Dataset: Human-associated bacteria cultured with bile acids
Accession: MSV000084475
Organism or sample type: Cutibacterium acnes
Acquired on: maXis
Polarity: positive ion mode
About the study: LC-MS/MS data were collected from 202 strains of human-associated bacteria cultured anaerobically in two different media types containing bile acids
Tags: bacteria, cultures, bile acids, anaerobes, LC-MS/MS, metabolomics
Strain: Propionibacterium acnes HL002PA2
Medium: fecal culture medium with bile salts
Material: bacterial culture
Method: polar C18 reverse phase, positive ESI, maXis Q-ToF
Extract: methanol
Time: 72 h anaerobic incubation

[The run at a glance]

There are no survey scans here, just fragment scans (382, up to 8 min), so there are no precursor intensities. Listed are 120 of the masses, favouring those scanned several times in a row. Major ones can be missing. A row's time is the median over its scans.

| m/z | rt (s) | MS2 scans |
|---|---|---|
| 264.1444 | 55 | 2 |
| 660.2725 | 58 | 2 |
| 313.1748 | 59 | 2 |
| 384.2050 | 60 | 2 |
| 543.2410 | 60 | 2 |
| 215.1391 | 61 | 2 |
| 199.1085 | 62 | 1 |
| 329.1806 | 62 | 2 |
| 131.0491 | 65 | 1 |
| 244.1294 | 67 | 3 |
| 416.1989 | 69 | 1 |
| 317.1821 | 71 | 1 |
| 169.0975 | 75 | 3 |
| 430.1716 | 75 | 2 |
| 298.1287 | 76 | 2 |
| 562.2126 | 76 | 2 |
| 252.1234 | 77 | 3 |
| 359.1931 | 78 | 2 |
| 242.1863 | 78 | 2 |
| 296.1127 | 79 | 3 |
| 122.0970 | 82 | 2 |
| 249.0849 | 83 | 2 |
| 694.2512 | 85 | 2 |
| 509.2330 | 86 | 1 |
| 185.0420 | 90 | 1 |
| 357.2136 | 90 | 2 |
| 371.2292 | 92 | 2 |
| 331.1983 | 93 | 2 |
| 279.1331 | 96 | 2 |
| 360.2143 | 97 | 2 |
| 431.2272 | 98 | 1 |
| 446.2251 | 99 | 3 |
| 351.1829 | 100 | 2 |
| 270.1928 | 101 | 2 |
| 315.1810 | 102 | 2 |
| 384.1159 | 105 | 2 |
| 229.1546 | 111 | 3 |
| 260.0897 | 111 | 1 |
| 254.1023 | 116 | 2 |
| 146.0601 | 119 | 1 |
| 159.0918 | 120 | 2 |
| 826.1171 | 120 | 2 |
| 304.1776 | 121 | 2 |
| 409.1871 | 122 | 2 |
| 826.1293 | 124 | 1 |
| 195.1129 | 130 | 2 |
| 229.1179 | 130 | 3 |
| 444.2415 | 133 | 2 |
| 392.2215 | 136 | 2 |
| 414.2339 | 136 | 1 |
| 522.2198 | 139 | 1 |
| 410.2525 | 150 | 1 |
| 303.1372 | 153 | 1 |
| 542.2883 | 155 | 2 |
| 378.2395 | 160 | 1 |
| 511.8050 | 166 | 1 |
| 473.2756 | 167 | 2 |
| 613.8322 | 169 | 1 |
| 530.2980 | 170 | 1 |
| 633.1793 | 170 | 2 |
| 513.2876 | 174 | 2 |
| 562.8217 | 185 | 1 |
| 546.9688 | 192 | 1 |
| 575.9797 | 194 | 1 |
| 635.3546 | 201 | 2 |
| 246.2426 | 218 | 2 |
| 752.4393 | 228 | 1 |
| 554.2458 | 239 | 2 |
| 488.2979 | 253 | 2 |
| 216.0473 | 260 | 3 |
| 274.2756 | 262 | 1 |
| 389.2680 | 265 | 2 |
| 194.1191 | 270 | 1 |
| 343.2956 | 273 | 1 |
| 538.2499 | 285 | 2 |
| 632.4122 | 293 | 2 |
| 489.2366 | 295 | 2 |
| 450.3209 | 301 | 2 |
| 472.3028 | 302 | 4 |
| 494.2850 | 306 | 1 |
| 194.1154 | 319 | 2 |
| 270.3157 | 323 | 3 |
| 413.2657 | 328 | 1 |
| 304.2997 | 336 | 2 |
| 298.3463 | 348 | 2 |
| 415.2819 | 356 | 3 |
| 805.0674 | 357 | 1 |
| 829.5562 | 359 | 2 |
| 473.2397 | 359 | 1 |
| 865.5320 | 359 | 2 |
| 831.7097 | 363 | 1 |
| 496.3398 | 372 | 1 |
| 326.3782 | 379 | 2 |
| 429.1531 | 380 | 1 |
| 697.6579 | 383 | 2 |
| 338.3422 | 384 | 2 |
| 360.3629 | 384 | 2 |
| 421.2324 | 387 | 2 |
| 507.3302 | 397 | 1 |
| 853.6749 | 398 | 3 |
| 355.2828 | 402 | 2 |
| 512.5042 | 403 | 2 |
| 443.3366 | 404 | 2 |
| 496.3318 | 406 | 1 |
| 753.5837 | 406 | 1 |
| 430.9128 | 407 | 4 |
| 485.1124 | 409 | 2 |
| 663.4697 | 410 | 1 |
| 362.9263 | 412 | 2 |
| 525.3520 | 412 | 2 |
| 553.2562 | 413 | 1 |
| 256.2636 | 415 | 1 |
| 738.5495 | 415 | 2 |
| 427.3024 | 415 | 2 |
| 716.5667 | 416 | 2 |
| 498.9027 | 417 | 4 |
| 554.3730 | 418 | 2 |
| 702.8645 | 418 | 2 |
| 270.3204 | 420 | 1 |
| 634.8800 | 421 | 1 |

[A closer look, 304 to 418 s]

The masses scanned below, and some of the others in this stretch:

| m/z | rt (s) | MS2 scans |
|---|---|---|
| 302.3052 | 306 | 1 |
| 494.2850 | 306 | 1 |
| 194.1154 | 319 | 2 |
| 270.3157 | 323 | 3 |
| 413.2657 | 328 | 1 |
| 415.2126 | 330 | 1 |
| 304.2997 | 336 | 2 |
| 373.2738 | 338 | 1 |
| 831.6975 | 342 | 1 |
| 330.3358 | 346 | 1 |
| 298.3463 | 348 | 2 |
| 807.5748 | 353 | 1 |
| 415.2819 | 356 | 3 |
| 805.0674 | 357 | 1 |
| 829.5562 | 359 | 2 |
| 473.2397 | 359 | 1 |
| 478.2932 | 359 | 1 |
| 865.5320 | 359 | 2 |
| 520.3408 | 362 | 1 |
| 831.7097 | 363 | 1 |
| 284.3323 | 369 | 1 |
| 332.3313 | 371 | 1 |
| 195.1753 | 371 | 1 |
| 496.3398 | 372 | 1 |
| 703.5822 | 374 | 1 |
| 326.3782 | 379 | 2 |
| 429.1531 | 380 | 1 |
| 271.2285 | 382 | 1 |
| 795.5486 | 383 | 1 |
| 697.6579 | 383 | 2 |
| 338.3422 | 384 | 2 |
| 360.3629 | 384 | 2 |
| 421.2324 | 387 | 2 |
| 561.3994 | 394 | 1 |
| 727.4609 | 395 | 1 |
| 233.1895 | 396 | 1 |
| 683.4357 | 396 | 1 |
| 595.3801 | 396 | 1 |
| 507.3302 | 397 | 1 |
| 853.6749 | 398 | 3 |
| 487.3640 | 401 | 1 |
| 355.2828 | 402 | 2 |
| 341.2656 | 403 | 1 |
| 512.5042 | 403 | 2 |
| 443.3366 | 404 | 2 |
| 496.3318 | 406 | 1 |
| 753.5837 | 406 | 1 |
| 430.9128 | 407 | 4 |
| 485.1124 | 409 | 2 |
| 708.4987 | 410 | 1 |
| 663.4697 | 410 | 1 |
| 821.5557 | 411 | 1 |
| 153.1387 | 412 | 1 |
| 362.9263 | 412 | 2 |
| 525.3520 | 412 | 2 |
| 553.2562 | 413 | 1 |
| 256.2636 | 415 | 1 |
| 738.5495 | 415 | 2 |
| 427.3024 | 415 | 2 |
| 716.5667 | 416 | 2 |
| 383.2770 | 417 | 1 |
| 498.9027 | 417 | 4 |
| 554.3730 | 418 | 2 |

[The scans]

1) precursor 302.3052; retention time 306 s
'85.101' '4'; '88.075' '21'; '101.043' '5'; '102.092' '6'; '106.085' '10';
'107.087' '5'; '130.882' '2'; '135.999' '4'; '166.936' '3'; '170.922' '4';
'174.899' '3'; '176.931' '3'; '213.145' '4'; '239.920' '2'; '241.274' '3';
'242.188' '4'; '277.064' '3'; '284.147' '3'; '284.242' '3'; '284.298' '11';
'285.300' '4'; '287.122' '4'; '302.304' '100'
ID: The ion is C18H40NO2+.

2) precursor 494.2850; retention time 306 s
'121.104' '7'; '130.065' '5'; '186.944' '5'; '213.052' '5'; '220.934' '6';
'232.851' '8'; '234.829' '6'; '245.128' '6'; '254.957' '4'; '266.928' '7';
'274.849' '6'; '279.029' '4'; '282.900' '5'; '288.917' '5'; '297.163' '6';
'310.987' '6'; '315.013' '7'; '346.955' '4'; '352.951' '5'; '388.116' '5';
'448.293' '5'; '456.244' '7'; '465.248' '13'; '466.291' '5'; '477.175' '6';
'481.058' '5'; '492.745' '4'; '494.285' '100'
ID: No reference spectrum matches. No formula scored well. Neutral losses: CO to 466.291. Fragments with one fitting formula: 130.065 C9H8N+.

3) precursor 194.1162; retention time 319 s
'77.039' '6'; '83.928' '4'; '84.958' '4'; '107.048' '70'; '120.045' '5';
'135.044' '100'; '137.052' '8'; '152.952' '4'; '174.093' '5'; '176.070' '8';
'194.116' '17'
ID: The ion is C11H16NO2+. Estimated probability 1.00.
Annotated peaks: 194.116: C11H16NO2+ (precursor); 135.044: C8H7O2+ loss of C3H9N; 120.045: C7H6NO+ loss of C4H10O; 107.048: C7H7O+ loss of C4H9NO; 77.039: C6H5+

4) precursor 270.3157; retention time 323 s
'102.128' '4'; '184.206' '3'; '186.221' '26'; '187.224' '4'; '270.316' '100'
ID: The ion is C18H40N+. Estimated probability 1.00. Class: Organonitrogen compounds.
Annotated peaks: 270.316: C18H40N+ (precursor); 186.221: C12H28N+ loss of C6H12; 184.206: C12H26N+ loss of C6H14; 102.128: C6H16N+

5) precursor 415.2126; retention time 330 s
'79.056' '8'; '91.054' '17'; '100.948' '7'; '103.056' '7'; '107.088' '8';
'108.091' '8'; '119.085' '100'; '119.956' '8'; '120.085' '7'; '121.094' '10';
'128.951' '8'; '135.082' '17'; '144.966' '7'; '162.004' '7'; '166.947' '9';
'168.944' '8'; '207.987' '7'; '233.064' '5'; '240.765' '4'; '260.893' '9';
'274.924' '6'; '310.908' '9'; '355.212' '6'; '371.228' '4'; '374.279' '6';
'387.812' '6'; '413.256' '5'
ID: C24H31O6+; most likely C24H30O6 as [M+H]+. No structure assigned. Estimated probability 0.76.
Annotated peaks: 119.085: C9H11+; 91.054: C7H7+

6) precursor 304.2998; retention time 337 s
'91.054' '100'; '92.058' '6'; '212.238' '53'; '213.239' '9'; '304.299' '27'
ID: [M]+ of C21H38N; probably Benzododecinium, CCCCCCCCCCCC[N+](C)(C)Cc1ccccc1 or a near isomer. Estimated probability 0.87. Class: Benzene and substituted derivatives. A better scan would help confirm this.
Annotated peaks: 304.299: C21H38N+ (precursor); 212.238: C14H30N+ loss of C7H8; 91.054: C7H7+

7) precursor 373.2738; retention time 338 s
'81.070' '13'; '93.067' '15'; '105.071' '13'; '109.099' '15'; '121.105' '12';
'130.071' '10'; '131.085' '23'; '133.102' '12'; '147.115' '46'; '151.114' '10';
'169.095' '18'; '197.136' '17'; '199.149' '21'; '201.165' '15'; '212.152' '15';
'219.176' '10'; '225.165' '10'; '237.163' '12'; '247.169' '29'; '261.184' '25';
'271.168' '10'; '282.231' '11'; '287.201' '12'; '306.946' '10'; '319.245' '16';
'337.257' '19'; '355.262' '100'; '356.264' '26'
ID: The ion is C24H37O3+.

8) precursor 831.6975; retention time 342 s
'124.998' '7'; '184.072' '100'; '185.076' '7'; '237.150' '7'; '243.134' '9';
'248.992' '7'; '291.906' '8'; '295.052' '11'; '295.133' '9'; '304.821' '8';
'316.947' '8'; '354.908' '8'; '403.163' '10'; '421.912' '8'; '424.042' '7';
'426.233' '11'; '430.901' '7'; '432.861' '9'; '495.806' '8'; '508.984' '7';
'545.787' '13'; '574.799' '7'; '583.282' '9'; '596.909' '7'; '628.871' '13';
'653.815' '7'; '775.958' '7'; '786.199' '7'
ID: A weak lead: SM 42:1;O3, C47H95N2O7P, [M+H]+. A better scan would help confirm this. Estimated probability 0.69.
Annotated peaks: 243.134: C11H19N2O4+; 184.072: C5H15NO4P+; 124.998: C4HN2O3+

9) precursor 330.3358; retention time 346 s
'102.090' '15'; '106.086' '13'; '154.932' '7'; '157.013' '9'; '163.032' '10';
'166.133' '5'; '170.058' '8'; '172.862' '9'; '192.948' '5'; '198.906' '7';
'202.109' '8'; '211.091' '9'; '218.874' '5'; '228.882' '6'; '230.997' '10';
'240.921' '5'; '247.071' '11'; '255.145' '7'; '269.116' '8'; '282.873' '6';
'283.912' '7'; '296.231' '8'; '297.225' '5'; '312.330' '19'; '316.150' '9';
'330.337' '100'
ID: Ion formula probably C20H44NO2+.

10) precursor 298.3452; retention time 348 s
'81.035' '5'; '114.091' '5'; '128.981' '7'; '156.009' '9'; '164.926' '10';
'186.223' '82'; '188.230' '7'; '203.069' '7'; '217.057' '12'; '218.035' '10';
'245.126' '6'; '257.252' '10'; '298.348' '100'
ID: The ion is C20H44N+. A better scan would help confirm this.

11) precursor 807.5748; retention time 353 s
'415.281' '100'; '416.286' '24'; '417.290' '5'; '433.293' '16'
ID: The ion is C48H80NaO8+. Estimated probability 0.97. Class: Steroids and steroid derivatives.
Annotated peaks: 415.281: C24H40NaO4+

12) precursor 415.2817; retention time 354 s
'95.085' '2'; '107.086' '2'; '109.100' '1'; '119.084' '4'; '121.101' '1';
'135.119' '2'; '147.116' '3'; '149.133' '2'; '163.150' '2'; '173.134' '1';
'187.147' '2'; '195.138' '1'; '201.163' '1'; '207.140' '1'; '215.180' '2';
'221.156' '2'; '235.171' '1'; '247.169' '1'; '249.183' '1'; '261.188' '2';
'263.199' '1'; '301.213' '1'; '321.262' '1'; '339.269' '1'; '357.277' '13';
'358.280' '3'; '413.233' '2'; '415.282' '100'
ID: The ion is C24H40NaO4+. Estimated probability 1.00. Class: Steroids and steroid derivatives.
Annotated peaks: 415.282: C24H40NaO4+ (precursor); 339.269: C24H35O+; 301.213: C18H30NaO2+; 249.183: C14H26NaO2+; 247.169: C16H23O2+; 215.180: C16H23+; 201.163: C15H21+; 195.138: C12H19O2+; 187.147: C14H19+; 149.133: C11H17+; 147.116: C11H15+; 121.101: C9H13+; 109.100: C8H13+; 107.086: C8H11+; 95.085: C7H11+

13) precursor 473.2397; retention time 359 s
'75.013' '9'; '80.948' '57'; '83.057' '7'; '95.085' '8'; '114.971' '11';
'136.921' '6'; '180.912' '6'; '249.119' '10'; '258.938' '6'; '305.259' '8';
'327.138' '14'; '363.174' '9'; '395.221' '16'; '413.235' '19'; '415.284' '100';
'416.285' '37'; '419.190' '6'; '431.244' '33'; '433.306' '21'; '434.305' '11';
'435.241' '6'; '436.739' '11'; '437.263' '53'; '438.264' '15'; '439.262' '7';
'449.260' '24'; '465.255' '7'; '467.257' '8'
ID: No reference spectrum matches. No formula scored well. Neutral losses: HCl to 437.263. Fragments with one fitting formula: 95.085 C7H11+.

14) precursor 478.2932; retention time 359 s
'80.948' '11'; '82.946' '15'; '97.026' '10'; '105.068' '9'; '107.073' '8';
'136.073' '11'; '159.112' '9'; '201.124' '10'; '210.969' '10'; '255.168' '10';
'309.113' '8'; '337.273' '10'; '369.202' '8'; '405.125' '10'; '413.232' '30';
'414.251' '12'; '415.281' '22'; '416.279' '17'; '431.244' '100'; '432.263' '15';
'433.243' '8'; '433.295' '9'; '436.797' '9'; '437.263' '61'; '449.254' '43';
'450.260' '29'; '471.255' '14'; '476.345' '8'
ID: The ion is C23H45NO7P+. A better scan would help confirm this. Estimated probability 0.97.
Annotated peaks: 450.260: C21H41NO7P+ loss of C2H4; 431.244: C21H38NO6P+•; 414.251: C22H39O5P+•; 413.232: C21H36NO5P+•; 369.202: C16H34O7P+; 337.273: C21H37O3+

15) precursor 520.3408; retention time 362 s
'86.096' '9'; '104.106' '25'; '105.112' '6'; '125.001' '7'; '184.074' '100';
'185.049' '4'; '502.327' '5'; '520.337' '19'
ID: lysophosphatidylcholine; LPC 18:2; C26H50NO7P; [M+H]+. The chain is known only by its carbons and double bonds.
Annotated peaks: 520.337: C26H51NO7P+ (precursor); 502.327: C26H49NO6P+ loss of H2O; 184.074: C5H15NO4P+; 125.001: C2H6O4P+; 86.096: C5H12N+

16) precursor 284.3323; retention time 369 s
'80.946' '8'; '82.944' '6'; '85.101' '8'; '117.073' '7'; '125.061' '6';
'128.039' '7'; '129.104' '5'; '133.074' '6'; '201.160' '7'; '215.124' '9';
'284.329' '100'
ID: Ion formula probably C19H42N+. A better scan would help confirm this.

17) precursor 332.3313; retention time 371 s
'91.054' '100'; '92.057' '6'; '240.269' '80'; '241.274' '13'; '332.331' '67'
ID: Benzyl-dimethyl-tetradecylammonium, CCCCCCCCCCCCCC[N+](C)(C)Cc1ccccc1 or a close isomer (C23H42N, [M]+). Estimated probability 0.97. Class: Benzene and substituted derivatives.
Annotated peaks: 332.331: C23H42N+ (precursor); 240.269: C16H34N+ loss of C7H8; 91.054: C7H7+

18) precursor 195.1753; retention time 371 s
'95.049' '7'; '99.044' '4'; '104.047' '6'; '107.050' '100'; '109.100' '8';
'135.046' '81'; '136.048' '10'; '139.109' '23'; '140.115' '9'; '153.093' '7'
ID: C13H23O+; most likely C13H22O as [M+H]+. No structure assigned. Some main peaks are unassigned, so the spectrum may be mixed.

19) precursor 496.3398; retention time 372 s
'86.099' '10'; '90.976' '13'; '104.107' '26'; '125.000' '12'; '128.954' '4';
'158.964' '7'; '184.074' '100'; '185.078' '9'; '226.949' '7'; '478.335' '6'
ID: Level 3: LPC 16:0 | C24H50NO7P | [M+H]+.
Annotated peaks: 184.074: C5H15NO4P+; 125.000: C2H6O4P+; 104.107: C5H14NO+

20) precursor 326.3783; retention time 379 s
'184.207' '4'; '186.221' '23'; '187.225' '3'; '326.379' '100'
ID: Didecyl-dimethylammonium, CCCCCCCCCC[N+](C)(C)CCCCCCCCCC or a close isomer (C22H48N, [M]+). Estimated probability 0.96. Class: Organonitrogen compounds.
Annotated peaks: 326.379: C22H48N+ (precursor); 186.221: C12H28N+; 184.207: C12H26N+

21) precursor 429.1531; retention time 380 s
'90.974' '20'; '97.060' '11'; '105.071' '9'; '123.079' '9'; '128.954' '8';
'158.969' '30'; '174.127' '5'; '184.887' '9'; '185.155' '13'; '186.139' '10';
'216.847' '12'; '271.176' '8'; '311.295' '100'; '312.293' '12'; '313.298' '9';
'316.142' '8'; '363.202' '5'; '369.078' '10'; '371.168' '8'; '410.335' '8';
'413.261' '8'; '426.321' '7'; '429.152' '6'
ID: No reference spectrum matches. No formula scored well. Fragments with one fitting formula: 174.127 C12H16N+, 105.071 C8H9+.

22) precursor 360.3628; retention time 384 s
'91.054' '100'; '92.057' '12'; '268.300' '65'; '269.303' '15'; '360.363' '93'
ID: [M]+ of C25H46N; a weak lead is Cetalkonium, CCCCCCCCCCCCCCCC[N+](C)(C)Cc1ccccc1 or something close to it. Estimated probability 0.54. Class: Benzene and substituted derivatives. A better scan would help confirm this.
Annotated peaks: 360.363: C25H46N+ (precursor); 268.300: C18H38N+ loss of C7H8; 91.054: C7H7+

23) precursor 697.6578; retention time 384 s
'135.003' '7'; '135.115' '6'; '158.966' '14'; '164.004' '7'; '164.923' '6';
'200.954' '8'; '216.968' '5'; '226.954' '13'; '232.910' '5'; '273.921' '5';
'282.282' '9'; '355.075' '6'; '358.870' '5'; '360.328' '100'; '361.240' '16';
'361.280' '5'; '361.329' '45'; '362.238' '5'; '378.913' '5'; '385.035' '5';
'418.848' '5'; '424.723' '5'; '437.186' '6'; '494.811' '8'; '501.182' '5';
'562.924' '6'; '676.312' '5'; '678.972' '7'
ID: The ion is C44H86N2NaO2+. A better scan would help confirm this. Estimated probability 0.95.
Annotated peaks: 360.328: C24H42NO+

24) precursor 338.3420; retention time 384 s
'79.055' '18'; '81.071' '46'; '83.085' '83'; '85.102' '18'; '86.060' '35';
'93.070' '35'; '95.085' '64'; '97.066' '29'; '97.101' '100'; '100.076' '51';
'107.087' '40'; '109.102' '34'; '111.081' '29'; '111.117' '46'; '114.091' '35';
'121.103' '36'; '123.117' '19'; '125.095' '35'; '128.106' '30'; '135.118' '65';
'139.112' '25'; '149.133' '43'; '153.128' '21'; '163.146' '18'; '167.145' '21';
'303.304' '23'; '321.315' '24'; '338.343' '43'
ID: C22H44NO+; most likely C22H43NO as [M+H]+. No structure assigned. Estimated probability 0.97. Class: Fatty Acyls.
Annotated peaks: 338.343: C22H44NO+ (precursor); 321.315: C22H41O+ loss of NH3; 303.304: C22H39+ loss of H2O + NH3; 153.128: C10H17O+; 149.133: C11H17+; 139.112: C9H15O+; 135.118: C10H15+; 128.106: C7H14NO+; 123.117: C9H15+; 114.091: C6H12NO+; 111.117: C8H15+; 111.081: C7H11O+; 109.102: C8H13+; 100.076: C5H10NO+; 97.101: C7H13+; 95.085: C7H11+; 93.070: C7H9+; 86.060: C4H8NO+; 85.102: C6H13+; 83.085: C6H11+

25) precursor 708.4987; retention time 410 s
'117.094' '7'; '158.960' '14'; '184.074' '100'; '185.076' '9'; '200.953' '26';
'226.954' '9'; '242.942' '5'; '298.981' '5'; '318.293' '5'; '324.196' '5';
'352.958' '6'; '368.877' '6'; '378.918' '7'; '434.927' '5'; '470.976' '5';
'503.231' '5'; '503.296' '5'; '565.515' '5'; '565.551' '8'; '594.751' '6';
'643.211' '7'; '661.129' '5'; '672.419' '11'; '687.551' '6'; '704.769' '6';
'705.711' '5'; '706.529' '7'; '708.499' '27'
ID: Level 3: PC O-32:6 | C40H70NO7P | [M+H]+. Sum composition; the individual chains are not resolved.
Annotated peaks: 708.499: C40H71NO7P+ (precursor); 324.196: C21H26NO2+; 184.074: C5H15NO4P+

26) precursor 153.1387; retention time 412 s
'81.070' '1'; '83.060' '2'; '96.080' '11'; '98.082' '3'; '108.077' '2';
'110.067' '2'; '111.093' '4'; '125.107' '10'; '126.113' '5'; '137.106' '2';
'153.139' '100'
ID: The ion is C9H17N2+. Estimated probability 1.00. Class: Azepanes.
Annotated peaks: 153.139: C9H17N2+ (precursor); 137.106: C8H13N2+ loss of CH4; 125.107: C7H13N2+ loss of C2H4; 96.080: C6H10N+ loss of C3H7N; 83.060: C4H7N2+ loss of C5H10; 81.070: C6H9+ loss of C3H8N2

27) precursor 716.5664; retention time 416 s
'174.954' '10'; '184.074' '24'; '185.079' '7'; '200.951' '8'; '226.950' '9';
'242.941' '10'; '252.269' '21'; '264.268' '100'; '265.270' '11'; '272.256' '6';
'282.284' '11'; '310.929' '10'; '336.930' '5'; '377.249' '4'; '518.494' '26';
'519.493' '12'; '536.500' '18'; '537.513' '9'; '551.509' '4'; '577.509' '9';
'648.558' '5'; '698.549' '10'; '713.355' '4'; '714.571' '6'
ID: Lipid HexCer 34:1;O3 (C40H77NO9, [M+H]+); chains and positions are not fixed. Estimated probability 0.92.
Annotated peaks: 519.493: C38H63+; 518.494: C34H64NO2+; 377.249: C26H33O2+; 264.268: C18H34N+; 252.269: C17H34N+

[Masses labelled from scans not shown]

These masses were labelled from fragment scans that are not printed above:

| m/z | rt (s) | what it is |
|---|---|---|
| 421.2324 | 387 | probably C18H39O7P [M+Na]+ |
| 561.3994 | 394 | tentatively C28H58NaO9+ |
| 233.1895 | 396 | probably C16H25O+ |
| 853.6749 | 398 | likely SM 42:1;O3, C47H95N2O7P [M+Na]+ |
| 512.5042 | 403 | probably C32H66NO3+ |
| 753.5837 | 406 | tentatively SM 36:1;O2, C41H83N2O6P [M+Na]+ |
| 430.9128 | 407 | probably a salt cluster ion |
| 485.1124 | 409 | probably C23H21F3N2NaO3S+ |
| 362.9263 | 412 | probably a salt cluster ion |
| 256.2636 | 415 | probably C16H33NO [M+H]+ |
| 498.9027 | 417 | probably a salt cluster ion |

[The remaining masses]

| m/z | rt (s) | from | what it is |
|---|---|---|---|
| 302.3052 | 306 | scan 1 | probably C18H40NO2+ |
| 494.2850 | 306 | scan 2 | no label |
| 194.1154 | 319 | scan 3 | C11H16NO2+ |
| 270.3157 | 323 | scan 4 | C18H40N+ |
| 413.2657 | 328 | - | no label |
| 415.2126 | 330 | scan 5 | probably C24H30O6 [M+H]+ |
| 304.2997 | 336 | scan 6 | likely Benzododecinium or an isomer, C21H38N [M]+, usually a lab contaminant |
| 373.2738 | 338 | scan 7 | probably C24H37O3+ |
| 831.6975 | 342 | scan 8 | tentatively SM 42:1;O3, C47H95N2O7P [M+H]+ |
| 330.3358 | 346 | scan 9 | tentatively C20H44NO2+ |
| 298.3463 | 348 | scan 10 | probably C20H44N+ |
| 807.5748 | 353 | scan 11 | C48H80NaO8+ |
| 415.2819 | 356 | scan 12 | C24H40NaO4+ |
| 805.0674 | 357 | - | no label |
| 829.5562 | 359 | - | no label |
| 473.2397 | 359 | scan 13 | no label |
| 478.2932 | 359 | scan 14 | probably C23H45NO7P+ |
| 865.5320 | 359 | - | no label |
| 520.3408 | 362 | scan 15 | LPC 18:2, C26H50NO7P [M+H]+ |
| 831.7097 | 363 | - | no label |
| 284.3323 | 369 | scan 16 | tentatively C19H42N+ |
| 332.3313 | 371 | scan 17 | Benzyl-dimethyl-tetradecylammonium or an isomer, C23H42N [M]+, usually a lab contaminant |
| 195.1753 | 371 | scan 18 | probably C13H22O [M+H]+ (the spectrum may be mixed) |
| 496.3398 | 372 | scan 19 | LPC 16:0, C24H50NO7P [M+H]+ |
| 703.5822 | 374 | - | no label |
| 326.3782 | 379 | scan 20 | Didecyl-dimethylammonium or an isomer, C22H48N [M]+, usually a lab contaminant |
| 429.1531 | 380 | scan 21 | no label |
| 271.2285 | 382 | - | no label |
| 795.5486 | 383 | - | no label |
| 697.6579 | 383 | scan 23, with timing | probably [2M+Na]+ of the molecule that gives 338.3422 (C22H43NO) |
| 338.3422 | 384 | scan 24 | probably C22H43NO [M+H]+ |
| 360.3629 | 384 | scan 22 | tentatively Cetalkonium or an isomer, C25H46N [M]+, usually a lab contaminant |
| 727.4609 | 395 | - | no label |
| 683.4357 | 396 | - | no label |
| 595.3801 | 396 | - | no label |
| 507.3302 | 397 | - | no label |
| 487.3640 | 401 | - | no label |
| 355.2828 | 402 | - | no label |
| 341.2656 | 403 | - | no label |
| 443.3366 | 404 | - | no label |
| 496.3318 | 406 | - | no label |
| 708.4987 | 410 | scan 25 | PC O-32:6, C40H70NO7P [M+H]+ |
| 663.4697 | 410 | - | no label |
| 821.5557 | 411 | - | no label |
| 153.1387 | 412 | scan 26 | C9H17N2+ |
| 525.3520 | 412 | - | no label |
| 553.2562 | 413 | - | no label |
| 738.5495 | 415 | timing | probably [M+Na]+ of the molecule that gives 716.5667 (HexCer 34:1;O3) |
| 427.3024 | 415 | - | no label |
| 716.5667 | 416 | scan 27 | HexCer 34:1;O3, C40H77NO9 [M+H]+ |
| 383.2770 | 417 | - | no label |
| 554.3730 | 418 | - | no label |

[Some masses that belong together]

- At 384 s, 2 masses probably come from one molecule, C22H43NO: 338.3422 [M+H]+ and 697.6579 [2M+Na]+.
- At 416 s, 2 masses probably come from one molecule, HexCer 34:1;O3 (C40H77NO9): 716.5667 [M+H]+ and 738.5495 [M+Na]+.